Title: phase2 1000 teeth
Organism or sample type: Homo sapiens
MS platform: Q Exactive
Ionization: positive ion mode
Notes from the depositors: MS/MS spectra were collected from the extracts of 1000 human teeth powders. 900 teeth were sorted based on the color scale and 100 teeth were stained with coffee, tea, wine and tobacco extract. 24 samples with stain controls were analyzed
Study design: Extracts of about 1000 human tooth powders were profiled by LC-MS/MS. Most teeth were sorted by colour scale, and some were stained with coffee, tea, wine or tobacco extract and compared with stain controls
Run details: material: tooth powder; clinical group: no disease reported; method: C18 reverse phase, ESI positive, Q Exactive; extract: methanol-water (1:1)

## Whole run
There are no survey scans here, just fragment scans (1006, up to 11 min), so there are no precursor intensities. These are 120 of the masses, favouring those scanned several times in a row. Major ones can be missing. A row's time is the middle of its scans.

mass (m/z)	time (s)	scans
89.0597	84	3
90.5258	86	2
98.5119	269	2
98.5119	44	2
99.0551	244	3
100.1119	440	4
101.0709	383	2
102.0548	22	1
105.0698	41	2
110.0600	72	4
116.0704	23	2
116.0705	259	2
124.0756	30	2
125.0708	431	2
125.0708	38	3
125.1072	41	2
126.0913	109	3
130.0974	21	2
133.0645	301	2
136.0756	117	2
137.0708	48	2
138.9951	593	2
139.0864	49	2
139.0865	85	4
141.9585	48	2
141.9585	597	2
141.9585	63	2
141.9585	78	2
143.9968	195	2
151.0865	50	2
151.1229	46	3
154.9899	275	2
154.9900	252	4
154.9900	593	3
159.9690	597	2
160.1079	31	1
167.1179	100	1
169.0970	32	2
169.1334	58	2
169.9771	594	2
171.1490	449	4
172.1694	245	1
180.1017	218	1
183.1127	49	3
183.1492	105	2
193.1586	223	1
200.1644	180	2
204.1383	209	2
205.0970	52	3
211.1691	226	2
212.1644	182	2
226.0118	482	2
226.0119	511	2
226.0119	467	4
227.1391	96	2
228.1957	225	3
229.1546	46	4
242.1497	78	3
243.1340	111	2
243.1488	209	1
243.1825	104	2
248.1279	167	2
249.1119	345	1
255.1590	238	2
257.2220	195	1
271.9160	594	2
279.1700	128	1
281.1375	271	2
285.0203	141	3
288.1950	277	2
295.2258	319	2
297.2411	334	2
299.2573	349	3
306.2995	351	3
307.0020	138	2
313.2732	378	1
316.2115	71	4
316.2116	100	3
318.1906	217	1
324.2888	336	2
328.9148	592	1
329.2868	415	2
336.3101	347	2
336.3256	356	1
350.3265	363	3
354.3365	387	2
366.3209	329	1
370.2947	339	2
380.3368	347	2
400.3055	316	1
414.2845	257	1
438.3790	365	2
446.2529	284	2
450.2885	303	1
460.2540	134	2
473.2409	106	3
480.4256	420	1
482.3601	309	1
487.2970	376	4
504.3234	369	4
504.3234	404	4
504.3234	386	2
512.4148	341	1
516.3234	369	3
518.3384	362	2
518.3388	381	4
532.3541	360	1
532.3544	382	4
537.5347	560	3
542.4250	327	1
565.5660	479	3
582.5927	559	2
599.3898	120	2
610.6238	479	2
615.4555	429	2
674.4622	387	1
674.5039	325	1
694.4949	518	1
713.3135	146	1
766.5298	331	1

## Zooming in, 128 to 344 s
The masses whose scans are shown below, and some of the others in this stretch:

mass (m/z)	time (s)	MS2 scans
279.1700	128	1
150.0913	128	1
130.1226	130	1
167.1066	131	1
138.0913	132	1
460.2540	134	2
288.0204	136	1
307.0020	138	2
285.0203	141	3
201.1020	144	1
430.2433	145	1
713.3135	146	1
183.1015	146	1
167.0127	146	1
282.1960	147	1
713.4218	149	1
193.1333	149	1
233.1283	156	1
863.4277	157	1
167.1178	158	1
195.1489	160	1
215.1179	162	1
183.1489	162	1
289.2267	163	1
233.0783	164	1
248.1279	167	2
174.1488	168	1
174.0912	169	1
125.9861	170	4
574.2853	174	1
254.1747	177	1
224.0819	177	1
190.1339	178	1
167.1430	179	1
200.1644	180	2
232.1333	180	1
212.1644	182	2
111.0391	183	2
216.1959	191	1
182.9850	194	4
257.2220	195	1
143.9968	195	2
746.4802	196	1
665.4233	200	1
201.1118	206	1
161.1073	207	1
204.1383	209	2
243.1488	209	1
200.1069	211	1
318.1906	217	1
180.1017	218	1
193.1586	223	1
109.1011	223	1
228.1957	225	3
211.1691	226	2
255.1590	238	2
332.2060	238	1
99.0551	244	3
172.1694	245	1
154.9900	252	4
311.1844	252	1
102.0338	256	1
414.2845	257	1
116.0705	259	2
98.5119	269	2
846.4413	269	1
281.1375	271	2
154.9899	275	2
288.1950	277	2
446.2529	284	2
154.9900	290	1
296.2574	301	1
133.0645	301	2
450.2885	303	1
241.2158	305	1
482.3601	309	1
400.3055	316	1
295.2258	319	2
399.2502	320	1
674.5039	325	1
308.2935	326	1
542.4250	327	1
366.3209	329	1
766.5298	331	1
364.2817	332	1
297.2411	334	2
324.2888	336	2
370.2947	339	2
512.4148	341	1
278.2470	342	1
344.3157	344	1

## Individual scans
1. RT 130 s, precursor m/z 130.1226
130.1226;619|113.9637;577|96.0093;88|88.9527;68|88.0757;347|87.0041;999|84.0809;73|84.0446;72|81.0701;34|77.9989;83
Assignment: Ion C7H16NO+, likely [M+H]+ of C7H15NO; structure open.

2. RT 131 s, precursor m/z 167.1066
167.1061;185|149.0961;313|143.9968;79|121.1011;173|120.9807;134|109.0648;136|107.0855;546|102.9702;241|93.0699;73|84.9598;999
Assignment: Composition C10H15O2+; not identified further. May be an in-source fragment.

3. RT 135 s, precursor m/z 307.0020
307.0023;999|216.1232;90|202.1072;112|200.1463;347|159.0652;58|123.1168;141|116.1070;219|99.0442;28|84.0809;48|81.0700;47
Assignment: Composition C10H9ClN4NaO2S+; not identified further. Another ion of the same compound would help confirm this.

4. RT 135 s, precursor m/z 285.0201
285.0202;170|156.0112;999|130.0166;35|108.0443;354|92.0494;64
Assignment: [M+H]+ of Sulfachloropyridazine (C10H9ClN4O2S); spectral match. Nc1ccc(S(=O)(=O)Nc2ccc(Cl)nn2)cc1.
Peak assignments: 92.0494 C6H6N+ (*c1ccc(N)cc1); 108.0443 C6H6NO+; 130.0166 C4H5ClN3+ (*Nc1ccc(Cl)nn1); 156.0112 C6H6NO2S+ (*S(=O)(=O)c1ccc(N)cc1); 285.0202 precursor

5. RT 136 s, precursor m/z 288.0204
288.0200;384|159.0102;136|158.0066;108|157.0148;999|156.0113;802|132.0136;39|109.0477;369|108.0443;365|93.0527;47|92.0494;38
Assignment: Likely Cc1onc(NS(=O)(=O)c2ccc(N)cc2)c1Cl (C10H10ClN3O3S, [M+H]+). (p = 0.73).
Ranked candidates for C10H10ClN3O3S [M+H]+: 73% Cc1onc(NS(=O)(=O)c2ccc(N)cc2)c1Cl; 27% none of these
Peak assignments: 108.0443 C6H6NO+; 156.0113 C6H6NO2S+ (*S(=O)(=O)c1ccc(N)cc1); 159.0102 C6H7O3S+; 288.0200 precursor

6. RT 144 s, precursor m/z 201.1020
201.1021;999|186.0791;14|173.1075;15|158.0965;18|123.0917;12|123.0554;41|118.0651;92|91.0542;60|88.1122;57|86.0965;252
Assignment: Ion C12H13N2O+, likely [M+H]+ of C12H12N2O; structure open.

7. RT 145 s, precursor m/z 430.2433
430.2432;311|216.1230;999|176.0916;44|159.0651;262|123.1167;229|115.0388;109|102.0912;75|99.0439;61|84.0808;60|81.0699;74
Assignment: Likely COC(=O)CCC(=O)OCCN1C(C)(C)CC(OC(=O)CCC(=O)OC)CC1(C)C (C21H35NO8, [M+H]+). (p = 0.78).
Ranked candidates for C21H35NO8 [M+H]+: 78% COC(=O)CCC(=O)OCCN1C(C)(C)CC(OC(=O)CCC(=O)OC)CC1(C)C; 22% none of these
Peak assignments: 81.0699 C6H9+; 84.0808 C5H10N+ tetrahydropyridinium (piperidine type); 99.0439 C5H7O2+; 102.0912 C5H12NO+; 115.0388 C5H7O3+ (*C(=O)CCC(=O)OC); 123.1167 C9H15+; 159.0651 C7H11O4+ (*CCOC(=O)CCC(=O)OC); 176.0916 C7H14NO4+; 216.1230 C10H18NO4+; 430.2432 precursor

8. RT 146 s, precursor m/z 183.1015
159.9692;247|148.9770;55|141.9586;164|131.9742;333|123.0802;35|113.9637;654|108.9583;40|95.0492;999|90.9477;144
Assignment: Best ion formula, uncertain: C10H15O3+. May be an in-source fragment. Some main peaks are unassigned, so the spectrum may be mixed.

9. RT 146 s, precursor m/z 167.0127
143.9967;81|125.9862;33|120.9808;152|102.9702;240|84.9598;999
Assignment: Likely inorganic or metal-containing ion. (p = 0.80)

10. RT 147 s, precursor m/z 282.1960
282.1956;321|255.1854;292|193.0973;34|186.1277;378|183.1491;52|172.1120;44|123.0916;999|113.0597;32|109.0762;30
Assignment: Composition C18H24N3+; not identified further. This scan alone may not settle the call. (p = 0.93).
Peak assignments: 123.0916 C7H11N2+; 172.1120 C12H14N+; 186.1277 C13H16N+ (C5H8N2 lost); 255.1854 C17H23N2+ (HCN lost); 282.1956 precursor

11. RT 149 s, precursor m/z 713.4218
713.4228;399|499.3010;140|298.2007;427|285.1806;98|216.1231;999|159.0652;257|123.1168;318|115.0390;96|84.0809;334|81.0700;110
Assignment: Best ion formula, uncertain: C36H61N2O12+. (p = 0.67).
Peak assignments: 81.0700 C6H9+; 84.0809 C5H10N+; 115.0390 C5H7O3+; 123.1168 C9H15+; 159.0652 C7H11O4+; 216.1231 C10H18NO4+; 285.1806 C14H25N2O4+; 298.2007 C16H28NO4+; 499.3010 C25H43N2O8+; 713.4228 precursor

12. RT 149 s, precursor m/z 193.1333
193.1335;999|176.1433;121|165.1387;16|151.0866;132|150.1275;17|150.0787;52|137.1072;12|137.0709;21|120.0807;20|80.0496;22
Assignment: Ion C11H17N2O+, likely [M+H]+ of C11H16N2O; structure open. (p = 0.86).
Ranked candidates for C11H16N2O [M+H]+: 20% Le-pyrrolopyrazine B, CC(C)Cc1ncc2n(c1=O)CCC2; 3% 3-propan-2-yl-3,4,6,7-tetrahydro-1H-quinoxalin-2-one, CC(C)C1NC2=CCCC=C2NC1=O; 77% none of these
Peak assignments: 80.0496 C5H6N+; 120.0807 C8H10N+ (C3H7NO lost); 137.0709 C7H9N2O+ (C4H8 lost); 137.1072 C8H13N2+ (C3H4O lost); 150.0787 C8H10N2O+•; 150.1275 C10H16N+ (HNCO lost); 151.0866 C8H11N2O+ (C3H6 lost); 165.1387 C10H17N2+ (CO lost); 193.1335 precursor

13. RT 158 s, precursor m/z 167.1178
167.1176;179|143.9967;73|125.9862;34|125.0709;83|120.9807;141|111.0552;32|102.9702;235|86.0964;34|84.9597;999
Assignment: Best ion formula, uncertain: C9H15N2O+. This scan alone may not settle the call. Some main peaks are unassigned, so the spectrum may be mixed.

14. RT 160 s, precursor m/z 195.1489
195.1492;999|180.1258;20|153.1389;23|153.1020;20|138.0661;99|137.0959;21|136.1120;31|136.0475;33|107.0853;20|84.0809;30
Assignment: Best ion formula, uncertain: C11H19N2O+. (p = 0.81).
Peak assignments: 84.0809 C5H10N+; 107.0853 C8H11+ (C3H8N2O lost); 136.1120 C9H14N+ (C2H5NO lost); 137.0959 C9H13O+ (C2H6N2 lost); 153.1020 C8H13N2O+ (C3H6 lost); 153.1389 C9H17N2+ (C2H2O lost); 180.1258 C10H16N2O+•; 195.1492 precursor

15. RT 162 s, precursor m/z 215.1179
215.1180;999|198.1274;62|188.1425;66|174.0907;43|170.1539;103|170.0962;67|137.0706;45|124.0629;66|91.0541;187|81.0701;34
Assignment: Ion C13H15N2O+, likely [M+H]+ of C13H14N2O; structure open. (p = 0.74).
Peak assignments: 81.0701 C6H9+; 91.0541 C7H7+; 124.0629 C6H8N2O+•; 137.0706 C7H9N2O+ (C6H6 lost); 170.0962 C12H12N+ (CH3NO lost); 174.0907 C11H12NO+ (C2H3N lost); 215.1180 precursor

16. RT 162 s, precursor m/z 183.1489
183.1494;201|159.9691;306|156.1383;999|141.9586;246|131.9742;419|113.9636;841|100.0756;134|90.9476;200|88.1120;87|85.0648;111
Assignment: Composition C10H19N2O+; not identified further. This scan alone may not settle the call. Some main peaks are unassigned, so the spectrum may be mixed.

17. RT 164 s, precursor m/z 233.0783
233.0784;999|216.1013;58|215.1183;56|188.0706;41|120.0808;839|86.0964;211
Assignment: By mass alone: 86.0964 C5H12N+. Often a marker: 86.0964 (leucine or isoleucine immonium); isomers are possible.

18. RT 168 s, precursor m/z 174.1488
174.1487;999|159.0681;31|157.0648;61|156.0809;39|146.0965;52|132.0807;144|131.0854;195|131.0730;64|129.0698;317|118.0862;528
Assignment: Ion C9H20NO2+, likely [M+H]+ of C9H19NO2; structure open.

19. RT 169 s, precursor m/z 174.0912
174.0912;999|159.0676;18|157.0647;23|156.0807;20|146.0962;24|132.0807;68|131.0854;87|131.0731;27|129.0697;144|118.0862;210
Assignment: Ion C11H12NO+, likely [M+H]+ of C11H11NO; structure open. (p = 0.72).
Peak assignments: 129.0697 C10H9+ (CH3NO lost); 131.0854 C10H11+ (HNCO lost); 132.0807 C9H10N+ (C2H2O lost); 146.0962 C10H12N+ (CO lost); 156.0807 C11H10N+ (H2O lost); 157.0647 C11H9O+ (NH3 lost); 174.0912 precursor

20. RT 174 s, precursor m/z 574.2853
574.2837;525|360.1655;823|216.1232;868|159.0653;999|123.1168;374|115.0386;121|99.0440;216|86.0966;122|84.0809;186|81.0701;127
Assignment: Best ion formula, uncertain: C27H44NO12+. (p = 0.78).
Peak assignments: 81.0701 C6H9+; 84.0809 C5H10N+; 86.0966 C5H12N+; 99.0440 C5H7O2+; 115.0386 C5H7O3+; 123.1168 C9H15+; 159.0653 C7H11O4+; 216.1232 C10H18NO4+; 360.1655 C16H26NO8+; 574.2837 precursor

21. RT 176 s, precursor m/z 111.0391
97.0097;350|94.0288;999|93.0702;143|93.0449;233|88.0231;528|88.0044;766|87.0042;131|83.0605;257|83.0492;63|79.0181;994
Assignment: Unknown.

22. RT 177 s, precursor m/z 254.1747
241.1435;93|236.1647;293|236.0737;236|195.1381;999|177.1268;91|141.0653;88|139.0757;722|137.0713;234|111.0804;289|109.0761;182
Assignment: Candidate ion formulas, none certain: C14H24NO3+ 0.94. Top candidate: [M+H]+ of C14H23NO3. Assuming C14H24NO3+: fragment formulas: 236.1647 C14H22NO2+, 195.1381 C12H19O2+, 177.1268 C12H17O+, 139.0757 C8H11O2+, 111.0804 C7H11O+. Neutral losses: H2O to 236.1647.

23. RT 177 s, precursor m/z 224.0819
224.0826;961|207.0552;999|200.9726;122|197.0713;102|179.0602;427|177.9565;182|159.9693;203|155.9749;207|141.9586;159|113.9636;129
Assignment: Tentatively phenazine-1-carboxamide, NC(=O)c1cccc2nc3ccccc3nc12 (C13H9N3O, [M+H]+). This scan alone may not settle the call. (p = 0.61).
Ranked candidates for C13H9N3O [M+H]+: 61% phenazine-1-carboxamide, NC(=O)c1cccc2nc3ccccc3nc12; 39% none of these
Peak assignments: 179.0602 C12H7N2+ (CH3NO lost); 197.0713 C12H9N2O+ (HCN lost); 207.0552 C13H7N2O+ (NH3 lost); 224.0826 precursor

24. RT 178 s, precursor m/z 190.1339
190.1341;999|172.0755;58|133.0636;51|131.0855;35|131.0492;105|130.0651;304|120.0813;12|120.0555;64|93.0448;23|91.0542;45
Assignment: Best ion formula, uncertain: C11H16N3+. (p = 0.76).
Peak assignments: 91.0542 C7H7+ (C4H9N3 lost); 93.0448 C5H5N2+ (C6H11N lost); 120.0555 C6H6N3+ (C5H10 lost); 130.0651 C9H8N+ (C2H8N2 lost); 131.0855 C10H11+ (CH5N3 lost); 133.0636 C7H7N3+•; 190.1341 precursor

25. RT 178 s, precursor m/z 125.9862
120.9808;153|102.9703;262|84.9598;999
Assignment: Probably not a sample metabolite as such: calcium adduct ion, CaC3H4NO2+. (p = 0.65)

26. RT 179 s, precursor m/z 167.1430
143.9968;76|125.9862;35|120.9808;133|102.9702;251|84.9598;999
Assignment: Composition C11H19O+; not identified further. This scan alone may not settle the call. Some main peaks are unassigned, so the spectrum may be mixed.

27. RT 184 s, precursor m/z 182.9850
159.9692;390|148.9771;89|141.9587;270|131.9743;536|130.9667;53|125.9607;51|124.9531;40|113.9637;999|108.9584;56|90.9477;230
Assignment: Likely inorganic or metal-containing ion. (p = 0.80)

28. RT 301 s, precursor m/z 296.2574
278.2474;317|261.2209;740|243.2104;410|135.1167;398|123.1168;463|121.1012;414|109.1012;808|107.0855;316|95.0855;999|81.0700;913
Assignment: Composition C18H34NO2+; not identified further. (p = 1.00).
Peak assignments: 81.0700 C6H9+; 95.0855 C7H11+; 107.0855 C8H11+; 109.1012 C8H13+; 121.1012 C9H13+; 123.1168 C9H15+; 135.1167 C10H15+; 243.2104 C18H27+ (2 H2O + NH3 lost); 261.2209 C18H29O+ (H2O + NH3 lost); 278.2474 C18H32NO+ (H2O lost)

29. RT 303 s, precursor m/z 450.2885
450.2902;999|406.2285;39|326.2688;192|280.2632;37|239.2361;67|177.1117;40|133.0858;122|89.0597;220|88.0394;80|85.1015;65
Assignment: Candidate ion formulas, none certain: C22H44NO6S+ 0.40. By mass alone: 133.0858 C6H13O3+, 89.0597 C4H9O2+, 88.0394 C3H6NO2+, 85.1015 C6H13+. Often a marker: 133.0858 (polyethylene glycol unit), 89.0597 (polyethylene glycol unit); isomers are possible.

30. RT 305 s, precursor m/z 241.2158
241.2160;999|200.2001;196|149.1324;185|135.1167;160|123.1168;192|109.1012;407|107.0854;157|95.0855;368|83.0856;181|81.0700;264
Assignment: Ion C15H29O2+, likely [M+H]+ of C15H28O2; structure open. (p = 0.89).
Peak assignments: 81.0700 C6H9+; 83.0856 C6H11+; 95.0855 C7H11+; 107.0854 C8H11+; 109.1012 C8H13+; 123.1168 C9H15+; 241.2160 precursor

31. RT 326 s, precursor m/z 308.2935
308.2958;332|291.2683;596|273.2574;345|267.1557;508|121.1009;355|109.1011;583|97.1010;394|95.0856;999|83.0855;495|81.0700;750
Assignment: Composition C20H38NO+; not identified further. (p = 1.00).
Peak assignments: 81.0700 C6H9+; 83.0855 C6H11+; 95.0856 C7H11+; 97.1010 C7H13+; 109.1011 C8H13+; 121.1009 C9H13+; 273.2574 C20H33+ (H2O + NH3 lost); 291.2683 C20H35O+ (NH3 lost); 308.2958 precursor

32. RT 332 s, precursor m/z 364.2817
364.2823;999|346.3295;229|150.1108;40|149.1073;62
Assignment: Composition C20H39NNaO3+; not identified further. Another ion of the same compound would help confirm this.

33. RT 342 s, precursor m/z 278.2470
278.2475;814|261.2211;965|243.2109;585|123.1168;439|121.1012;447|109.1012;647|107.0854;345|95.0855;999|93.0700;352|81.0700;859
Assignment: Tentatively the lipid FA 18:3 amide (C18H31NO, [M+H]+). (p = 0.60).
Peak assignments: 81.0700 C6H9+; 93.0700 C7H9+; 95.0855 C7H11+; 107.0854 C8H11+; 109.1012 C8H13+; 121.1012 C9H13+; 123.1168 C9H15+; 243.2109 C18H27+ (H2O + NH3 lost); 261.2211 C18H29O+ (NH3 lost); 278.2475 precursor

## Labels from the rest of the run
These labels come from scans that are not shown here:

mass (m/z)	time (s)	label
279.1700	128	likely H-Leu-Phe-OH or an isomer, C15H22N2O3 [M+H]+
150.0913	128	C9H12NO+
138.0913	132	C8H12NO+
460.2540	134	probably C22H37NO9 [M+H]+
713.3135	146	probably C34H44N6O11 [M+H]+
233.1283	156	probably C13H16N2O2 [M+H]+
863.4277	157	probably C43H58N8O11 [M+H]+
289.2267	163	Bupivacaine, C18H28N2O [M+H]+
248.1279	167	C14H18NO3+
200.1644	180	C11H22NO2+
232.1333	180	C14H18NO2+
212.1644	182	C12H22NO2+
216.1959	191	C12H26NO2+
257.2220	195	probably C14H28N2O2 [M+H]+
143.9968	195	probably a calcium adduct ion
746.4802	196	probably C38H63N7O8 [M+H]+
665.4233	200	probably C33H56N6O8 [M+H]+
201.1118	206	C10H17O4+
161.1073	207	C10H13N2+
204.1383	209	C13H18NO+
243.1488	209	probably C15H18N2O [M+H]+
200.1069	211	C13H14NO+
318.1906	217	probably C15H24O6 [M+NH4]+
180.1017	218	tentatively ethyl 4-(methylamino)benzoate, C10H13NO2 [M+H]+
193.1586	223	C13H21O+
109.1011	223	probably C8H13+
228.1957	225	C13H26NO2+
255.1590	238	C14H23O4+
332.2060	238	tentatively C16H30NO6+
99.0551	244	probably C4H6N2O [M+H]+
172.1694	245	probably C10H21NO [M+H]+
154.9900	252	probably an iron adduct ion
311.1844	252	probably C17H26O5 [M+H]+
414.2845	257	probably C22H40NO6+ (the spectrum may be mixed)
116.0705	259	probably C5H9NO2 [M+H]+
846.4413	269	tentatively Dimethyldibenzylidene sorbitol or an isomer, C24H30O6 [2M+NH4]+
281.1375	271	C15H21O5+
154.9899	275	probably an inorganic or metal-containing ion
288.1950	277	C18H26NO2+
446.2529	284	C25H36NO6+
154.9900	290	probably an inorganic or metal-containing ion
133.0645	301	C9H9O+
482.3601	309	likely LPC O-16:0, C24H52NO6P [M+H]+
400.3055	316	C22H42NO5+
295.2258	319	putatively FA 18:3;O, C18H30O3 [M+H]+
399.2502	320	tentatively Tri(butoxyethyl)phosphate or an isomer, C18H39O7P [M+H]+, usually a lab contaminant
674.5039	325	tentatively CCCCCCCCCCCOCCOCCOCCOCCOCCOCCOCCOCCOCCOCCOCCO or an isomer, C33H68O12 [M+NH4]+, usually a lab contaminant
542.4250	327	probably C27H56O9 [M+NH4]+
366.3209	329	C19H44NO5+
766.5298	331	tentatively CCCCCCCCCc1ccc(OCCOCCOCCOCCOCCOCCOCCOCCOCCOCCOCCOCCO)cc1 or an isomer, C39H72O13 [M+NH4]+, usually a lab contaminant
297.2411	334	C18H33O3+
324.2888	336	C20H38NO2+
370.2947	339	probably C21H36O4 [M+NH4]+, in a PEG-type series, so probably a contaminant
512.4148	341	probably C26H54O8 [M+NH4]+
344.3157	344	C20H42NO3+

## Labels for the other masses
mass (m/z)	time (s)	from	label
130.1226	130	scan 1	probably C7H15NO [M+H]+
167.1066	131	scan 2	probably C10H15O2+
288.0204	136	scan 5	likely Cc1onc(NS(=O)(=O)c2ccc(N)cc2)c1Cl, C10H10ClN3O3S [M+H]+, often an added standard
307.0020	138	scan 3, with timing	probably [M+Na]+ of the molecule that gives 285.0203 (putatively Sulfachloropyridazine), often an added standard
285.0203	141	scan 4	putatively Sulfachloropyridazine, C10H9ClN4O2S [M+H]+, often an added standard
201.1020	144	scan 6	probably C12H12N2O [M+H]+
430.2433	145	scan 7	likely COC(=O)CCC(=O)OCCN1C(C)(C)CC(OC(=O)CCC(=O)OC)CC1(C)C, C21H35NO8 [M+H]+, usually a lab contaminant
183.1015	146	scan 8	tentatively C10H15O3+ (the spectrum may be mixed)
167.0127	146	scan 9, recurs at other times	probably an inorganic or metal-containing ion (perhaps background, or a peak's tail)
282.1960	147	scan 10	probably C18H24N3+
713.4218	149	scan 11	tentatively C36H61N2O12+
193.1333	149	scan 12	probably C11H16N2O [M+H]+
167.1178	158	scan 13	tentatively C9H15N2O+ (the spectrum may be mixed)
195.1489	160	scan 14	tentatively C11H19N2O+
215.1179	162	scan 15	probably C13H14N2O [M+H]+
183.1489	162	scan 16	probably C10H19N2O+ (the spectrum may be mixed)
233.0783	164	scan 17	not assigned
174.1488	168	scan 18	probably C9H19NO2 [M+H]+
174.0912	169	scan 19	probably C11H11NO [M+H]+
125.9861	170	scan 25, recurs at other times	probably a calcium adduct ion (perhaps background, or a peak's tail)
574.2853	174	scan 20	tentatively C27H44NO12+
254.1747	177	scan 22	not assigned
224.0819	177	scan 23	tentatively phenazine-1-carboxamide, C13H9N3O [M+H]+
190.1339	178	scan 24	tentatively C11H16N3+
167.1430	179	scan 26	probably C11H19O+ (the spectrum may be mixed)
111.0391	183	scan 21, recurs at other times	not assigned (perhaps background, or a peak's tail)
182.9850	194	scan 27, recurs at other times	probably an inorganic or metal-containing ion (perhaps background, or a peak's tail)
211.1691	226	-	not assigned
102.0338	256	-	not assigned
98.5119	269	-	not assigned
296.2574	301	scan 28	C18H34NO2+
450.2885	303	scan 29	not assigned
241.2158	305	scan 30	probably C15H28O2 [M+H]+
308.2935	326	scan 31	C20H38NO+
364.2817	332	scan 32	probably C20H39NNaO3+
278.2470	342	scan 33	tentatively FA 18:3 amide, C18H31NO [M+H]+

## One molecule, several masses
- At 141 s, 2 masses probably come from one molecule, putatively Sulfachloropyridazine (C10H9ClN4O2S), often an added standard: 285.0203 [M+H]+ and 307.0020 [M+Na]+.